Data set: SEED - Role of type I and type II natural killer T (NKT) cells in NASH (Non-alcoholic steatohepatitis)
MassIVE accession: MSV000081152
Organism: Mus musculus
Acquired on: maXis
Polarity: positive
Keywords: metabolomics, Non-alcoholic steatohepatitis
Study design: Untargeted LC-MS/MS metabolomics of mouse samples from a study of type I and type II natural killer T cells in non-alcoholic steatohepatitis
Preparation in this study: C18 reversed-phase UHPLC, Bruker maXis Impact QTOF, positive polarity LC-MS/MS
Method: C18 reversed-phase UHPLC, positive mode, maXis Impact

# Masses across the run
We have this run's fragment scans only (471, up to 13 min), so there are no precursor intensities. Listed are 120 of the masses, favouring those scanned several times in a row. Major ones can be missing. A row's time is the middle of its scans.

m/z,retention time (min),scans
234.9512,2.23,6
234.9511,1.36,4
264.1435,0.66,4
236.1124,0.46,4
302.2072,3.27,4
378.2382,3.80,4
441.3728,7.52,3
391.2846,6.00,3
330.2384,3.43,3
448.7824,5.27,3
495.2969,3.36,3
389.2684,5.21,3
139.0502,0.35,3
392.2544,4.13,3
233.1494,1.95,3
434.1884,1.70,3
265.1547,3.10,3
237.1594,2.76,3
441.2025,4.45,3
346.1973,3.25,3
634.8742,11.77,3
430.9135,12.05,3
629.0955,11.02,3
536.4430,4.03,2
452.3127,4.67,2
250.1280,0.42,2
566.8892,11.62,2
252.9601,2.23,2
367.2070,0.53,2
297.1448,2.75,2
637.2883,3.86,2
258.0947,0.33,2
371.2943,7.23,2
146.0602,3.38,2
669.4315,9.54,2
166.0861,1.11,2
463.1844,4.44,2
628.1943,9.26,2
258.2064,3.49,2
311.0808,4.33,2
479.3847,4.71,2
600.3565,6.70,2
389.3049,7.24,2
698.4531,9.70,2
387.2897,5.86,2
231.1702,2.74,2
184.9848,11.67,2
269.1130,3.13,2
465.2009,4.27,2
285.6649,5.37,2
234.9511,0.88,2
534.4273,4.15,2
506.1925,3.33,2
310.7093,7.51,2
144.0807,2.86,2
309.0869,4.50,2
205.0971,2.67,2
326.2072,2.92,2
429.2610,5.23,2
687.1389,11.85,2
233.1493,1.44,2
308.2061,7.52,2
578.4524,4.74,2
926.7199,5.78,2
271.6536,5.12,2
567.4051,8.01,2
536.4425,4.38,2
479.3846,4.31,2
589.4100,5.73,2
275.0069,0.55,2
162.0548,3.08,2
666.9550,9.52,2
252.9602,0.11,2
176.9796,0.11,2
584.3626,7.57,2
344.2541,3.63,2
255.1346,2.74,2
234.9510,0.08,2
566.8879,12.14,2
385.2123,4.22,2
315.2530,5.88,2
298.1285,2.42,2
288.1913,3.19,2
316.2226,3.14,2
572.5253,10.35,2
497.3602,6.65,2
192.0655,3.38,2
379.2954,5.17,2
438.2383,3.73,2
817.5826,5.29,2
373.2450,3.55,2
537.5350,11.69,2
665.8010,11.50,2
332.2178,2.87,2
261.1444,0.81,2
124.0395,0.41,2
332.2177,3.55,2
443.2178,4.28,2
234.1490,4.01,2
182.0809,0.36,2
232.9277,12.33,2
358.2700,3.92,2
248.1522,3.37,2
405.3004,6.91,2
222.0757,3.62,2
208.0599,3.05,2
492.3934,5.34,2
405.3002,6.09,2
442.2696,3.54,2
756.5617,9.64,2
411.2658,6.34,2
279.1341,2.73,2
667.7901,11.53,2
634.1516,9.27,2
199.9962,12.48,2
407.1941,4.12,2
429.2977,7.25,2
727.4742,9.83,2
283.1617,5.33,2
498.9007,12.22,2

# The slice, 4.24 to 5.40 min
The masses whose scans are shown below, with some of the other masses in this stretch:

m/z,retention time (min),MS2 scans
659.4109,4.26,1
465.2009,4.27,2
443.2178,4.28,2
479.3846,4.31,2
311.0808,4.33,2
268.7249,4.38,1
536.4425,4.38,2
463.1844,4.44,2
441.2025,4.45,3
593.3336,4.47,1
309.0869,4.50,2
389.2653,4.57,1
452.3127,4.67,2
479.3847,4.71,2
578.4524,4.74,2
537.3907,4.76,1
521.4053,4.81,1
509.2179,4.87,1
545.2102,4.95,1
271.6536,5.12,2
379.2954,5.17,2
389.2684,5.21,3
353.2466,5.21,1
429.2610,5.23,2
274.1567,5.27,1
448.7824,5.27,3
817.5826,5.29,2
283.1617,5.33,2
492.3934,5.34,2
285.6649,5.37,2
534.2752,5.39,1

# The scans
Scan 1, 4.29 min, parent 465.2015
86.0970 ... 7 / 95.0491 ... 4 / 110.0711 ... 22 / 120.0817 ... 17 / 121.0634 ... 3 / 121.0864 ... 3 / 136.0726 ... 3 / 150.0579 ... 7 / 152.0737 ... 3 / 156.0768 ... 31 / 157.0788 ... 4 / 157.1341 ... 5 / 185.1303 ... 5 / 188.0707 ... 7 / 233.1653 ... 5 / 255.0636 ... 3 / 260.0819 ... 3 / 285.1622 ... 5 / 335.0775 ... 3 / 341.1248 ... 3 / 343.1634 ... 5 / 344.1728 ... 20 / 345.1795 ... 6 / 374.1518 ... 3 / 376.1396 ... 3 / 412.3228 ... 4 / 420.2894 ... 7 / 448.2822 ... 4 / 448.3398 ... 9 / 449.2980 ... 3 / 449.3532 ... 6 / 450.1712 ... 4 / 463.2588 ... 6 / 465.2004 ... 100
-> Ion C24H30N2NaO6+, likely [M+Na]+ of C24H30N2O6; structure open. Another ion of the same compound would help confirm this.
Peaks: 86.0970 = C5H12N+ | 95.0491 = C6H7O+ | 120.0817 = C8H10N+ | 121.0634 = C6H10NaO+ | 136.0726 = C6H11NNaO+ | 157.1341 = C8H17N2O+ | 188.0707 = C11H10NO2+ | 233.1653 = C14H21N2O+ | 255.0636 = C13H12NaO4+ | 343.1634 = C17H24N2NaO4+ (loss of C7H6O2) | 344.1728 = C19H24N2O4+• | 345.1795 = C17H26N2NaO4+ (loss of C7H4O2) | 465.2004 = C24H30N2NaO6+ (precursor)

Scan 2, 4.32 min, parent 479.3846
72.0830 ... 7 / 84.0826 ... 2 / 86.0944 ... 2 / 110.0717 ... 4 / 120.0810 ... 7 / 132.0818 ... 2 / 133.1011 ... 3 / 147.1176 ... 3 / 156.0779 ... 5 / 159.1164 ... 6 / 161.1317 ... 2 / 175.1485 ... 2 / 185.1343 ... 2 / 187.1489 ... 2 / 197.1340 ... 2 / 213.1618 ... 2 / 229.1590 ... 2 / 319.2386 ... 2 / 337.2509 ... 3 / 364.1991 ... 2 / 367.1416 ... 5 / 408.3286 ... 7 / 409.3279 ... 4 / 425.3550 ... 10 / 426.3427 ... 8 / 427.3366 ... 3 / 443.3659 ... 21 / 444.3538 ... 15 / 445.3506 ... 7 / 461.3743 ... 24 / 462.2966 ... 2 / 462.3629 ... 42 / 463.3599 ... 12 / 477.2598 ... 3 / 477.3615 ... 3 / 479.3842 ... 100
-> Mass differences fit H2O to 461.3743. Small ions: 159.1164 C12H15+, 133.1011 C10H13+, 120.0810 C8H10N+. Formula: undetermined. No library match.

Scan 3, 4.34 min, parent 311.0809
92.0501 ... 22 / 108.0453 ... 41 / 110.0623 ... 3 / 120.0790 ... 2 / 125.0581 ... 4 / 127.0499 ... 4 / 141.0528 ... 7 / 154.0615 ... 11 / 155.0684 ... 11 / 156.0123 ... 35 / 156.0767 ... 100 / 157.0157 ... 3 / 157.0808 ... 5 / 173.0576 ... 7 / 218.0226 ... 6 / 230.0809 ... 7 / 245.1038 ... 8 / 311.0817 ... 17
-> [M+H]+ of C12H14N4O4S, probably Sulfadimethoxine, COc1cc(NS(=O)(=O)c2ccc(N)cc2)nc(OC)n1.
Ranked candidates for C12H14N4O4S [M+H]+: 0.78 Sulfadimethoxine, COc1cc(NS(=O)(=O)c2ccc(N)cc2)nc(OC)n1 | 0.09 sulphamoprine, COc1cc(OC)nc(NS(=O)(=O)c2ccc(N)cc2)n1 | 0.05 Sulfadoxine, COc1ncnc(NS(=O)(=O)c2ccc(N)cc2)c1OC | 0.08 other
Peaks: 92.0501 = C6H6N+ (*c1ccc(N)cc1) | 108.0453 = C6H6NO+ | 154.0615 = C6H8N3O2+ (*Nc1cc(OC)nc(OC)n1) | 155.0684 = C6H9N3O2+• | 156.0123 = C6H6NO2S+ (*S(=O)(=O)c1ccc(N)cc1) | 156.0767 = C6H10N3O2+ (*Nc1cc(OC)nc(OC)n1) | 218.0226 = C6H8N3O4S+ (*S(=O)(=O)Nc1cc(OC)nc(OC)n1) | 245.1038 = C12H13N4O2+ (loss of H2O2S) | 311.0817 = C12H15N4O4S+ (precursor)

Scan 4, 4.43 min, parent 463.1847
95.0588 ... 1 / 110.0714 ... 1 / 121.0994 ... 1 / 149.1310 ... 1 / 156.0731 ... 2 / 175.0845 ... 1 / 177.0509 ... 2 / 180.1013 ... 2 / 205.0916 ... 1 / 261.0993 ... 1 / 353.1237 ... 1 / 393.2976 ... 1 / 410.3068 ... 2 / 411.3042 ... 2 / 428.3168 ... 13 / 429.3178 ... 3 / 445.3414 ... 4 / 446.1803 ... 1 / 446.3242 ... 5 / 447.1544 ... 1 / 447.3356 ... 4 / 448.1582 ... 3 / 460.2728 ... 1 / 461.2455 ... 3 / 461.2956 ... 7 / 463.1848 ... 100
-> Ion formula probably C24H28N2NaO6+. Another ion of the same compound would help confirm this.

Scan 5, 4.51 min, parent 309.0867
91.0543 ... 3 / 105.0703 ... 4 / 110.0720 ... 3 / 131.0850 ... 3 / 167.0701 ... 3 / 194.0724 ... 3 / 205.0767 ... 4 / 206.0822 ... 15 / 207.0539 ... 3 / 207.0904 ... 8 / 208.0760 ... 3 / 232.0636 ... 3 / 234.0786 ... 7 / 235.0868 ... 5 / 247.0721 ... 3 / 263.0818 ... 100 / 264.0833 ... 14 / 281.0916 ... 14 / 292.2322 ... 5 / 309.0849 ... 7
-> [M+H]+ of C17H12N2O4, probably Flazin, O=C(O)c1cc2c([nH]c3ccccc32)c(-c2ccc(CO)o2)n1.
Ranked candidates for C17H12N2O4 [M+H]+: 0.80 Flazin, O=C(O)c1cc2c([nH]c3ccccc32)c(-c2ccc(CO)o2)n1 | 0.20 other
Peaks: 205.0767 = C14H9N2+ (loss of C3H4O4) | 235.0868 = C15H11N2O+ (loss of C2H2O3) | 263.0818 = C16H11N2O2+ (loss of CH2O2) | 281.0916 = C16H13N2O3+ (loss of CO) | 309.0849 = C17H13N2O4+ (precursor)

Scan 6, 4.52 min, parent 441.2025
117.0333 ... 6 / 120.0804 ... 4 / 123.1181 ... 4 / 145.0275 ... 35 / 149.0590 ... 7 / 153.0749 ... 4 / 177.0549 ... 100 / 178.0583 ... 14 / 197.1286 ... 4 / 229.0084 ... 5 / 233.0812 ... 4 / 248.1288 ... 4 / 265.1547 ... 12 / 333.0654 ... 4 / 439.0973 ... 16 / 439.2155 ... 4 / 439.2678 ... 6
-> [M+H]+ of C24H28N2O6, probably Diferuloyl putrescine, COc1cc(C=CC(=O)NCCCCNC(=O)C=Cc2ccc(O)c(OC)c2)ccc1O. Likely class: Cinnamic acids and derivatives.
Ranked candidates for C24H28N2O6 [M+H]+: 0.83 Diferuloyl putrescine, COc1cc(C=CC(=O)NCCCCNC(=O)C=Cc2ccc(O)c(OC)c2)ccc1O | 0.17 other
Peaks: 117.0333 = C8H5O+ | 145.0275 = C9H5O2+ | 149.0590 = C9H9O2+ (*C=Cc1ccc(O)c(OC)c1) | 153.0749 = C5H13O5+ | 177.0549 = C10H9O3+ feruloyl acylium | 233.0812 = C13H13O4+ | 248.1288 = C14H18NO3+ (*CCCCNC(=O)C=Cc1ccc(O)c(OC)c1) | 265.1547 = C14H21N2O3+ (*NCCCCNC(=O)C=Cc1ccc(O)c(OC)c1)

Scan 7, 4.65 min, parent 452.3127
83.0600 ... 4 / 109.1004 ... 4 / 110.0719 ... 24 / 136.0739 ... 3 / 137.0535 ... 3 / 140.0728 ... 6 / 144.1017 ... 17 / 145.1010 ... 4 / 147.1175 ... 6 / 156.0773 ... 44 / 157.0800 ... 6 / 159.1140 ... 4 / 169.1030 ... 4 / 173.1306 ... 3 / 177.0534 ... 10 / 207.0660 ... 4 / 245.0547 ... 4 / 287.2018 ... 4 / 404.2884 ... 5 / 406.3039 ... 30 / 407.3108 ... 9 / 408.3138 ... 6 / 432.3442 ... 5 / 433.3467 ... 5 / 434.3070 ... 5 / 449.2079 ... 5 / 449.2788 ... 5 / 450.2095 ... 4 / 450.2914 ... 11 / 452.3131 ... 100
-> Ion C24H42N3O5+, likely [M+H]+ of C24H41N3O5; structure open. A better scan would help confirm this.
Peaks: 83.0600 = C4H7N2+ | 109.1004 = C8H13+ | 110.0719 = C5H8N3+ | 144.1017 = C7H14NO2+ | 145.1010 = C11H13+ | 147.1175 = C11H15+ | 156.0773 = C6H10N3O2+ | 177.0534 = C8H7N3O2+• | 207.0660 = C11H11O4+ | 287.2018 = C19H27O2+ (loss of C5H15N3O3) | 452.3131 = C24H42N3O5+ (precursor)

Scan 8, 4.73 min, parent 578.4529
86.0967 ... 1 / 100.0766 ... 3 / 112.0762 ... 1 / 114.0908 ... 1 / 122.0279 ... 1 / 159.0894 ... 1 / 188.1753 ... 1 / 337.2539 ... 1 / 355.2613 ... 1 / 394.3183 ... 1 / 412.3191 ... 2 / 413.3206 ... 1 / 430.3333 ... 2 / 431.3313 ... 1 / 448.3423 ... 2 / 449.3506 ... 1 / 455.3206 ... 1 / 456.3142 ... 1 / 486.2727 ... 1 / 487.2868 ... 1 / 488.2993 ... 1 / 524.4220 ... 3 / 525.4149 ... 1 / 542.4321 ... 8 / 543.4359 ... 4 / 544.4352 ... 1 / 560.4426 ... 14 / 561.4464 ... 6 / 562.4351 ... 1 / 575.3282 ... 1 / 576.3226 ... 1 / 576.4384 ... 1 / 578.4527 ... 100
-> Ion C33H60N3O5+, likely [M+H]+ of C33H59N3O5; structure open.
Ranked candidates for C33H59N3O5 [M+H]+: 0.25 CC(=O)NCCCCNCCCNC(=O)CCC(C)C1CCC2C3C(O)C(O)C4CC(O)CCC4(C)C3CCC12C | 0.17 N-acetyl-spermidine-CA, CC(=O)NCCCCNCCCNC(=O)CCC(C)C1CCC2C3C(O)CC4CC(O)CCC4(C)C3CC(O)C12C | 0.11 CC(=O)NCCCNCCCCNC(=O)CCC(C)C1CCC2C3C(O)CC4CC(O)CCC4(C)C3CC(O)C12C (in silico) | 0.47 other
Peaks: 100.0766 = C5H10NO+ | 112.0762 = C6H10NO+ | 114.0908 = C6H12NO+ | 188.1753 = C9H22N3O+ | 430.3333 = C27H44NO3+ (loss of C6H16N2O2) | 431.3313 = C31H43O+ | 448.3423 = C27H46NO4+ (loss of C6H14N2O) | 524.4220 = C33H54N3O2+ (loss of 3 H2O) | 542.4321 = C33H56N3O3+ (loss of 2 H2O) | 560.4426 = C33H58N3O4+ (loss of H2O) | 578.4527 = C33H60N3O5+ (precursor)

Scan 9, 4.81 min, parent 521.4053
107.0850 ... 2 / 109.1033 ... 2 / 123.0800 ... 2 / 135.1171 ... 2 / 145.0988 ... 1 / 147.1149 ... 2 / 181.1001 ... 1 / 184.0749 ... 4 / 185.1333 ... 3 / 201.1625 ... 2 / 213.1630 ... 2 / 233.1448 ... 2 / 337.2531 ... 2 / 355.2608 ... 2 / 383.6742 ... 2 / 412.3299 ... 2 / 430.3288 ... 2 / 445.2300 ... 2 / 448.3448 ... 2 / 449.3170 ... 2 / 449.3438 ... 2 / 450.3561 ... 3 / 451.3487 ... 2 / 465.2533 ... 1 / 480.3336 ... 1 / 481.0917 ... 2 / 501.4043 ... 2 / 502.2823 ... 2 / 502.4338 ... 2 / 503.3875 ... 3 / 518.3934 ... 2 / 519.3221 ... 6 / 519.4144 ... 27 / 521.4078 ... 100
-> Small ions: 135.1171 C10H15+, 107.0850 C8H11+. Formula: undetermined. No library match.

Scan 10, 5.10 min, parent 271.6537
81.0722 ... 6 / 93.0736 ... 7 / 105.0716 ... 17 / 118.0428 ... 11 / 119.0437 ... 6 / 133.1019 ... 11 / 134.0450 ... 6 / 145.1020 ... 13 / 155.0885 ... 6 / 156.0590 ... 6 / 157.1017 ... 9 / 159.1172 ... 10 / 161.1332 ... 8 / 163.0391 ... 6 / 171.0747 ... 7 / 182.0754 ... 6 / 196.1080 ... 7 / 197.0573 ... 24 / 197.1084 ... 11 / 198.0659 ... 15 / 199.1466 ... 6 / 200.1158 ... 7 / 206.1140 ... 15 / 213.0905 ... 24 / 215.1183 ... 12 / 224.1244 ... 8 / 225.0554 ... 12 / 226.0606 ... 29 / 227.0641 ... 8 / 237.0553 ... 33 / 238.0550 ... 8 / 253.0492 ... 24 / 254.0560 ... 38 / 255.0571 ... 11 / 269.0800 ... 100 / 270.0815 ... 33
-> Formula: undetermined. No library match.

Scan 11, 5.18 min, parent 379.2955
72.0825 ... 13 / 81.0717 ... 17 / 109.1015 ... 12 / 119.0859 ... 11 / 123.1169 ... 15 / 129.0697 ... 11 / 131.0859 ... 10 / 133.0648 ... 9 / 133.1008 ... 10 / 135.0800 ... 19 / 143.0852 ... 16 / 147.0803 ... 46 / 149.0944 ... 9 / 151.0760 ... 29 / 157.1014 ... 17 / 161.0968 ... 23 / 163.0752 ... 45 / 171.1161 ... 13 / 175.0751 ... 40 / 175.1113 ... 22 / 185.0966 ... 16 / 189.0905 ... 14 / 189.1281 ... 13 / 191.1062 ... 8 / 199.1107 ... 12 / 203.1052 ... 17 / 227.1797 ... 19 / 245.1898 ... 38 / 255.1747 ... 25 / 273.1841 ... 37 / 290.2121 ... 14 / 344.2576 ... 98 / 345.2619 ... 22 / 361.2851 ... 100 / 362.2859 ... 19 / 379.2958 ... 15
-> Ion formula probably C22H39N2O3+.
Peaks: 109.1015 = C8H13+ | 119.0859 = C9H11+ | 123.1169 = C9H15+ | 129.0697 = C10H9+ | 131.0859 = C10H11+ | 133.0648 = C9H9O+ | 133.1008 = C10H13+ | 135.0800 = C9H11O+ | 143.0852 = C11H11+ | 147.0803 = C10H11O+ | 151.0760 = C9H11O2+ | 157.1014 = C12H13+ | 161.0968 = C11H13O+ | 163.0752 = C10H11O2+ | 171.1161 = C13H15+ | 175.0751 = C11H11O2+ | 175.1113 = C12H15O+ | 185.0966 = C13H13O+ | 189.0905 = C12H13O2+ | 189.1281 = C13H17O+ (loss of C9H22N2O2) | 191.1062 = C12H15O2+ (loss of C10H24N2O) | 245.1898 = C17H25O+ (loss of C5H14N2O2) | 290.2121 = C18H28NO2+ (loss of C4H11NO) | 344.2576 = C22H34NO2+ (loss of H2O + NH3) | 361.2851 = C22H37N2O2+ (loss of H2O) | 379.2958 = C22H39N2O3+ (precursor)

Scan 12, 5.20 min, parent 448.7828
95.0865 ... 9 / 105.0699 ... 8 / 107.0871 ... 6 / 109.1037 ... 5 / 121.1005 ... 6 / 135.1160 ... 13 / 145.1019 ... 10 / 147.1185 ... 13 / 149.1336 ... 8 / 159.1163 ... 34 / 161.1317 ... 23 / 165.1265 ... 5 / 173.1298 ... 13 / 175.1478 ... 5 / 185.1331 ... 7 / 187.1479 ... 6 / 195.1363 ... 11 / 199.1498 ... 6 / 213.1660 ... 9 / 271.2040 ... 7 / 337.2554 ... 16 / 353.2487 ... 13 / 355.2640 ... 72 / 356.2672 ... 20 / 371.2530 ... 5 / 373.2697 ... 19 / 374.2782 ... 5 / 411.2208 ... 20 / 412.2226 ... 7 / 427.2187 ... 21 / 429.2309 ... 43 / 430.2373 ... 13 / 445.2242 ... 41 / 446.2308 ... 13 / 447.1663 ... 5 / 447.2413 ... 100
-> Small ions: 159.1163 C12H15+, 145.1019 C11H13+, 105.0699 C8H9+. Formula: undetermined. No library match.

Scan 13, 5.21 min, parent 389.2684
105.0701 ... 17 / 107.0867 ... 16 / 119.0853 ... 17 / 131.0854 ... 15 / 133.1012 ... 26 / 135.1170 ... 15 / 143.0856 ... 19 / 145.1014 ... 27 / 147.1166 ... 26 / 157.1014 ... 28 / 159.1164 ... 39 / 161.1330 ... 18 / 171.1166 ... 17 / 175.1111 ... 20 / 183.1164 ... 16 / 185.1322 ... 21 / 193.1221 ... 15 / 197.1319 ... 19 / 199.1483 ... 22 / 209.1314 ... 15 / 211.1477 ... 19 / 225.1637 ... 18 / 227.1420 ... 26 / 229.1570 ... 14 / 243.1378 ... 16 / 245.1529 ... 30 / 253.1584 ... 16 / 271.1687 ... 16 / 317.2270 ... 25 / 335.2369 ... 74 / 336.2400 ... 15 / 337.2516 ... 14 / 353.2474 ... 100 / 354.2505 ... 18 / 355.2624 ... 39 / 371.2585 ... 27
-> Composition C24H37O4+; not identified further. Likely class: Steroids and steroid derivatives.
Ranked candidates: 0.27 3,12-Diketocholanic acid, CC(CCC(=O)O)C1CCC2C3CCC4CC(=O)CCC4(C)C3CC(=O)C12C as [M+H]+ | 0.06 CC(CCC(=O)O)C1CCC2C3C(=O)C(O)C4CC(O)CCC4(C)C3CCC12C as [M+H-H2O]+ | 0.04 7-Ketodeoxycholic acid, CC(CCC(=O)O)C1CCC2C3C(=O)CC4CC(O)CCC4(C)C3CC(O)C12C as [M+H-H2O]+ | 0.03 3,7-Diketocholanic acid, CC(CCC(=O)O)C1CCC2C3C(=O)CC4CC(=O)CCC4(C)C3CCC12C as [M+H]+ | 0.03 CC(CCC(=O)O)C1CCC2C3C(=O)CC4CC(O)CCC4(C)C3C(O)CC12C as [M+H-H2O]+ | 0.57 other
Peaks: 105.0701 = C8H9+ | 119.0853 = C9H11+ | 131.0854 = C10H11+ | 133.1012 = C10H13+ | 135.1170 = C10H15+ | 143.0856 = C11H11+ | 145.1014 = C11H13+ | 147.1166 = C11H15+ | 157.1014 = C12H13+ | 159.1164 = C12H15+ | 161.1330 = C12H17+ | 171.1166 = C13H15+ | 175.1111 = C12H15O+ | 183.1164 = C14H15+ | 185.1322 = C14H17+ | 193.1221 = C12H17O2+ (loss of C12H20O2) | 197.1319 = C15H17+ (loss of C9H20O4) | 199.1483 = C15H19+ (loss of C9H18O4) | 211.1477 = C16H19+ (loss of C8H18O4) | 225.1637 = C17H21+ (loss of C7H16O4) | 243.1378 = C16H19O2+ (loss of C8H18O2) | 245.1529 = C16H21O2+ (loss of C8H16O2) | 271.1687 = C18H23O2+ (loss of C6H14O2) | 317.2270 = C24H29+ | 335.2369 = C24H31O+ (loss of 3 H2O) | 353.2474 = C24H33O2+ (loss of 2 H2O) | 371.2585 = C24H35O3+ (loss of H2O)

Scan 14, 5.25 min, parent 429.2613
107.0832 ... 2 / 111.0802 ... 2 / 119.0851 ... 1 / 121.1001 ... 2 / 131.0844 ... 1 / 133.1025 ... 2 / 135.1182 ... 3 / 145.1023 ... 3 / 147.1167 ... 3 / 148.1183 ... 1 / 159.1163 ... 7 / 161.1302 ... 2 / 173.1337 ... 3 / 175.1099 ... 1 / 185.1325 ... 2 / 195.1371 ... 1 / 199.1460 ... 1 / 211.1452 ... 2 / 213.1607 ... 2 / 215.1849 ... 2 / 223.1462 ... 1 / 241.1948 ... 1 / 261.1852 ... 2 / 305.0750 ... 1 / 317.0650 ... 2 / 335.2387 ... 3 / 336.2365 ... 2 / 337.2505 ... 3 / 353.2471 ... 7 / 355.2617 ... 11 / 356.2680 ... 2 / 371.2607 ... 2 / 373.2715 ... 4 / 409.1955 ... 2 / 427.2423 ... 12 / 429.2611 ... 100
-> Ion C24H38NaO5+, likely [M+Na]+ of C24H38O5; structure open.
Peaks: 111.0802 = C7H11O+ | 119.0851 = C9H11+ | 147.1167 = C11H15+ | 159.1163 = C12H15+ | 175.1099 = C10H16NaO+ | 185.1325 = C14H17+ | 195.1371 = C12H19O2+ | 241.1948 = C18H25+ (loss of C6H13NaO5) | 261.1852 = C17H25O2+ (loss of C7H13NaO3) | 337.2505 = C22H34NaO+ (loss of C2H4O4) | 353.2471 = C24H33O2+ | 355.2617 = C22H36NaO2+ (loss of C2H2O3) | 373.2715 = C22H38NaO3+ (loss of C2O2) | 429.2611 = C24H38NaO5+ (precursor)

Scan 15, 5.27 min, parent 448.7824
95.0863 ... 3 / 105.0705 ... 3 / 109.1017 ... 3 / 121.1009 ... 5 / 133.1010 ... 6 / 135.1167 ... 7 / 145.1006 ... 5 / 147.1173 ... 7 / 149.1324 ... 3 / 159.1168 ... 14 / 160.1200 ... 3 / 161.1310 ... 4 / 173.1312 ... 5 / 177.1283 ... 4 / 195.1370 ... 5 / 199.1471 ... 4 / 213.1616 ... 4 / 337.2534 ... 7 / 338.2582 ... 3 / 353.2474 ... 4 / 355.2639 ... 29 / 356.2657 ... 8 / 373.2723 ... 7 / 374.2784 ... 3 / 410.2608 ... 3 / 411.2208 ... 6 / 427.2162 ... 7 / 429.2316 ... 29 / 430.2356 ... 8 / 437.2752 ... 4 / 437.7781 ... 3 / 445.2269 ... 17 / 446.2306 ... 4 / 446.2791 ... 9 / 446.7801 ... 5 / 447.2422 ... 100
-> Small ions: 159.1168 C12H15+, 147.1173 C11H15+, 145.1006 C11H13+, 135.1167 C10H15+, 133.1010 C10H13+. Formula: undetermined. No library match.

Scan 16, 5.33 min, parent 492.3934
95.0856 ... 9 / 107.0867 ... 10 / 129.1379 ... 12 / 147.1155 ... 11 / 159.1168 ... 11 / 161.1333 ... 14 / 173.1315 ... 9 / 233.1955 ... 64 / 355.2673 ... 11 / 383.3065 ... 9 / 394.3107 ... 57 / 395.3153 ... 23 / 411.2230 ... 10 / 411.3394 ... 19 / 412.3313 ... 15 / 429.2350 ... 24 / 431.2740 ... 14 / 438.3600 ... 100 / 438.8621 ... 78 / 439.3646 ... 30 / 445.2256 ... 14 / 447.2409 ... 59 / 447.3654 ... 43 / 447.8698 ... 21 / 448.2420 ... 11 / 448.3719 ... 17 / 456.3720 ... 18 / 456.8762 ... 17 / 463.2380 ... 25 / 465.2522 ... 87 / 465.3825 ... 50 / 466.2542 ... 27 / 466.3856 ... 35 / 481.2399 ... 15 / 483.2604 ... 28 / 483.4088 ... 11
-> Mass differences fit HCN to 465.3825, 2 H2O to 456.3720. Small ions: 161.1333 C12H17+, 159.1168 C12H15+, 95.0856 C7H11+. Formula: undetermined. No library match.

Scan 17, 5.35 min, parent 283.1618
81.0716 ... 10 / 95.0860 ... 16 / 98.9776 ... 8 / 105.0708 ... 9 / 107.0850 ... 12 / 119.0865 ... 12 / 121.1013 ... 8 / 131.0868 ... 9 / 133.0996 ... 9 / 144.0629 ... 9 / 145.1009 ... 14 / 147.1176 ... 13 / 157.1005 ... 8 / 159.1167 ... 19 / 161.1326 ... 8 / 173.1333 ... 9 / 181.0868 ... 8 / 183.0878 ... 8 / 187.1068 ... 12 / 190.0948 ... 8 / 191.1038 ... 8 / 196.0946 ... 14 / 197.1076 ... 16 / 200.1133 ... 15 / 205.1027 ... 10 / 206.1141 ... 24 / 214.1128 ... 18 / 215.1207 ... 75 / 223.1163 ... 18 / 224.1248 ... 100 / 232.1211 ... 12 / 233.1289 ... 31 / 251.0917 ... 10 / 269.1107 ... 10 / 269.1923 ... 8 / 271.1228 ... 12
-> Small ions: 95.0860 C7H11+. Formula: undetermined. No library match.

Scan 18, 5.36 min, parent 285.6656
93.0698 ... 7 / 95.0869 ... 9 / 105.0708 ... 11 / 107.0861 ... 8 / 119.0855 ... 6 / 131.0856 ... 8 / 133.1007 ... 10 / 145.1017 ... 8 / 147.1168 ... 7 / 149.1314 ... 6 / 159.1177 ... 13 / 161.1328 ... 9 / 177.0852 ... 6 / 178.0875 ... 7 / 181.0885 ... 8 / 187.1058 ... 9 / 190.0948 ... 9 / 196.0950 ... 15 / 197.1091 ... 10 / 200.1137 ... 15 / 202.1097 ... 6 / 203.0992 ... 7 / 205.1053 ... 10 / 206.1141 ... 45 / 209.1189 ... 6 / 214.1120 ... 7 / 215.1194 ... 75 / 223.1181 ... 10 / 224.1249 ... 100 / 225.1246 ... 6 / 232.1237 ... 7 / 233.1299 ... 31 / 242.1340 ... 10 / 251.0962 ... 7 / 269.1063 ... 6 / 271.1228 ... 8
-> Formula: undetermined. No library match.

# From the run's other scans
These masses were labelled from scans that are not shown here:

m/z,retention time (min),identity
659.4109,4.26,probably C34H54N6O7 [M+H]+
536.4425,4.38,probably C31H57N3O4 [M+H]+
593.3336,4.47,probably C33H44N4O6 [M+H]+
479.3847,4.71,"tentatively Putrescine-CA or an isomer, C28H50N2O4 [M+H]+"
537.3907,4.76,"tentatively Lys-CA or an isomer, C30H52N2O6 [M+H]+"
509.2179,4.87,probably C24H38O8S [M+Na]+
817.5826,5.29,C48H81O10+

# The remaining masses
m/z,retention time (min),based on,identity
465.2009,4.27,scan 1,probably C24H30N2O6 [M+Na]+
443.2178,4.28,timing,probably [M+H]+ of the molecule that gives 465.2009 (C24H30N2O6)
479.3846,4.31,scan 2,unassigned
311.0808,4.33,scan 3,"likely Sulfadimethoxine, C12H14N4O4S [M+H]+, often an added standard"
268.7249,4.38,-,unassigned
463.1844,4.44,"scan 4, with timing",probably [M+Na]+ of the molecule that gives 441.2025 (likely Diferuloyl putrescine)
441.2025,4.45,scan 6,"likely Diferuloyl putrescine, C24H28N2O6 [M+H]+"
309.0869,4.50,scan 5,"likely Flazin, C17H12N2O4 [M+H]+"
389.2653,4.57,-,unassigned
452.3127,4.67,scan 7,probably C24H41N3O5 [M+H]+
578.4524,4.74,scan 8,probably C33H59N3O5 [M+H]+
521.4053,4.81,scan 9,unassigned
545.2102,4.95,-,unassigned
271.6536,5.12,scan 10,unassigned
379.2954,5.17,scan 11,tentatively C22H39N2O3+
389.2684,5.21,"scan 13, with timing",probably [M+H-H2O]+ of the molecule that gives 429.2610 (C24H38O5)
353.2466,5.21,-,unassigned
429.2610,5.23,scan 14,probably C24H38O5 [M+Na]+
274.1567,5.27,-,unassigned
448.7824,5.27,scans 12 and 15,unassigned
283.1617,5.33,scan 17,unassigned
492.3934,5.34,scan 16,unassigned
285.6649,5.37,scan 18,unassigned
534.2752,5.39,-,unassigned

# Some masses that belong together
- At 4.27 min, 2 masses probably come from one molecule, C24H30N2O6: 465.2009 [M+Na]+ and 443.2178 [M+H]+.
- At 4.45 min, 2 masses probably come from one molecule, likely Diferuloyl putrescine (C24H28N2O6): 441.2025 [M+H]+ and 463.1844 [M+Na]+.
- At 5.23 min, 2 masses probably come from one molecule, C24H38O5: 429.2610 [M+Na]+ and 389.2684 [M+H-H2O]+.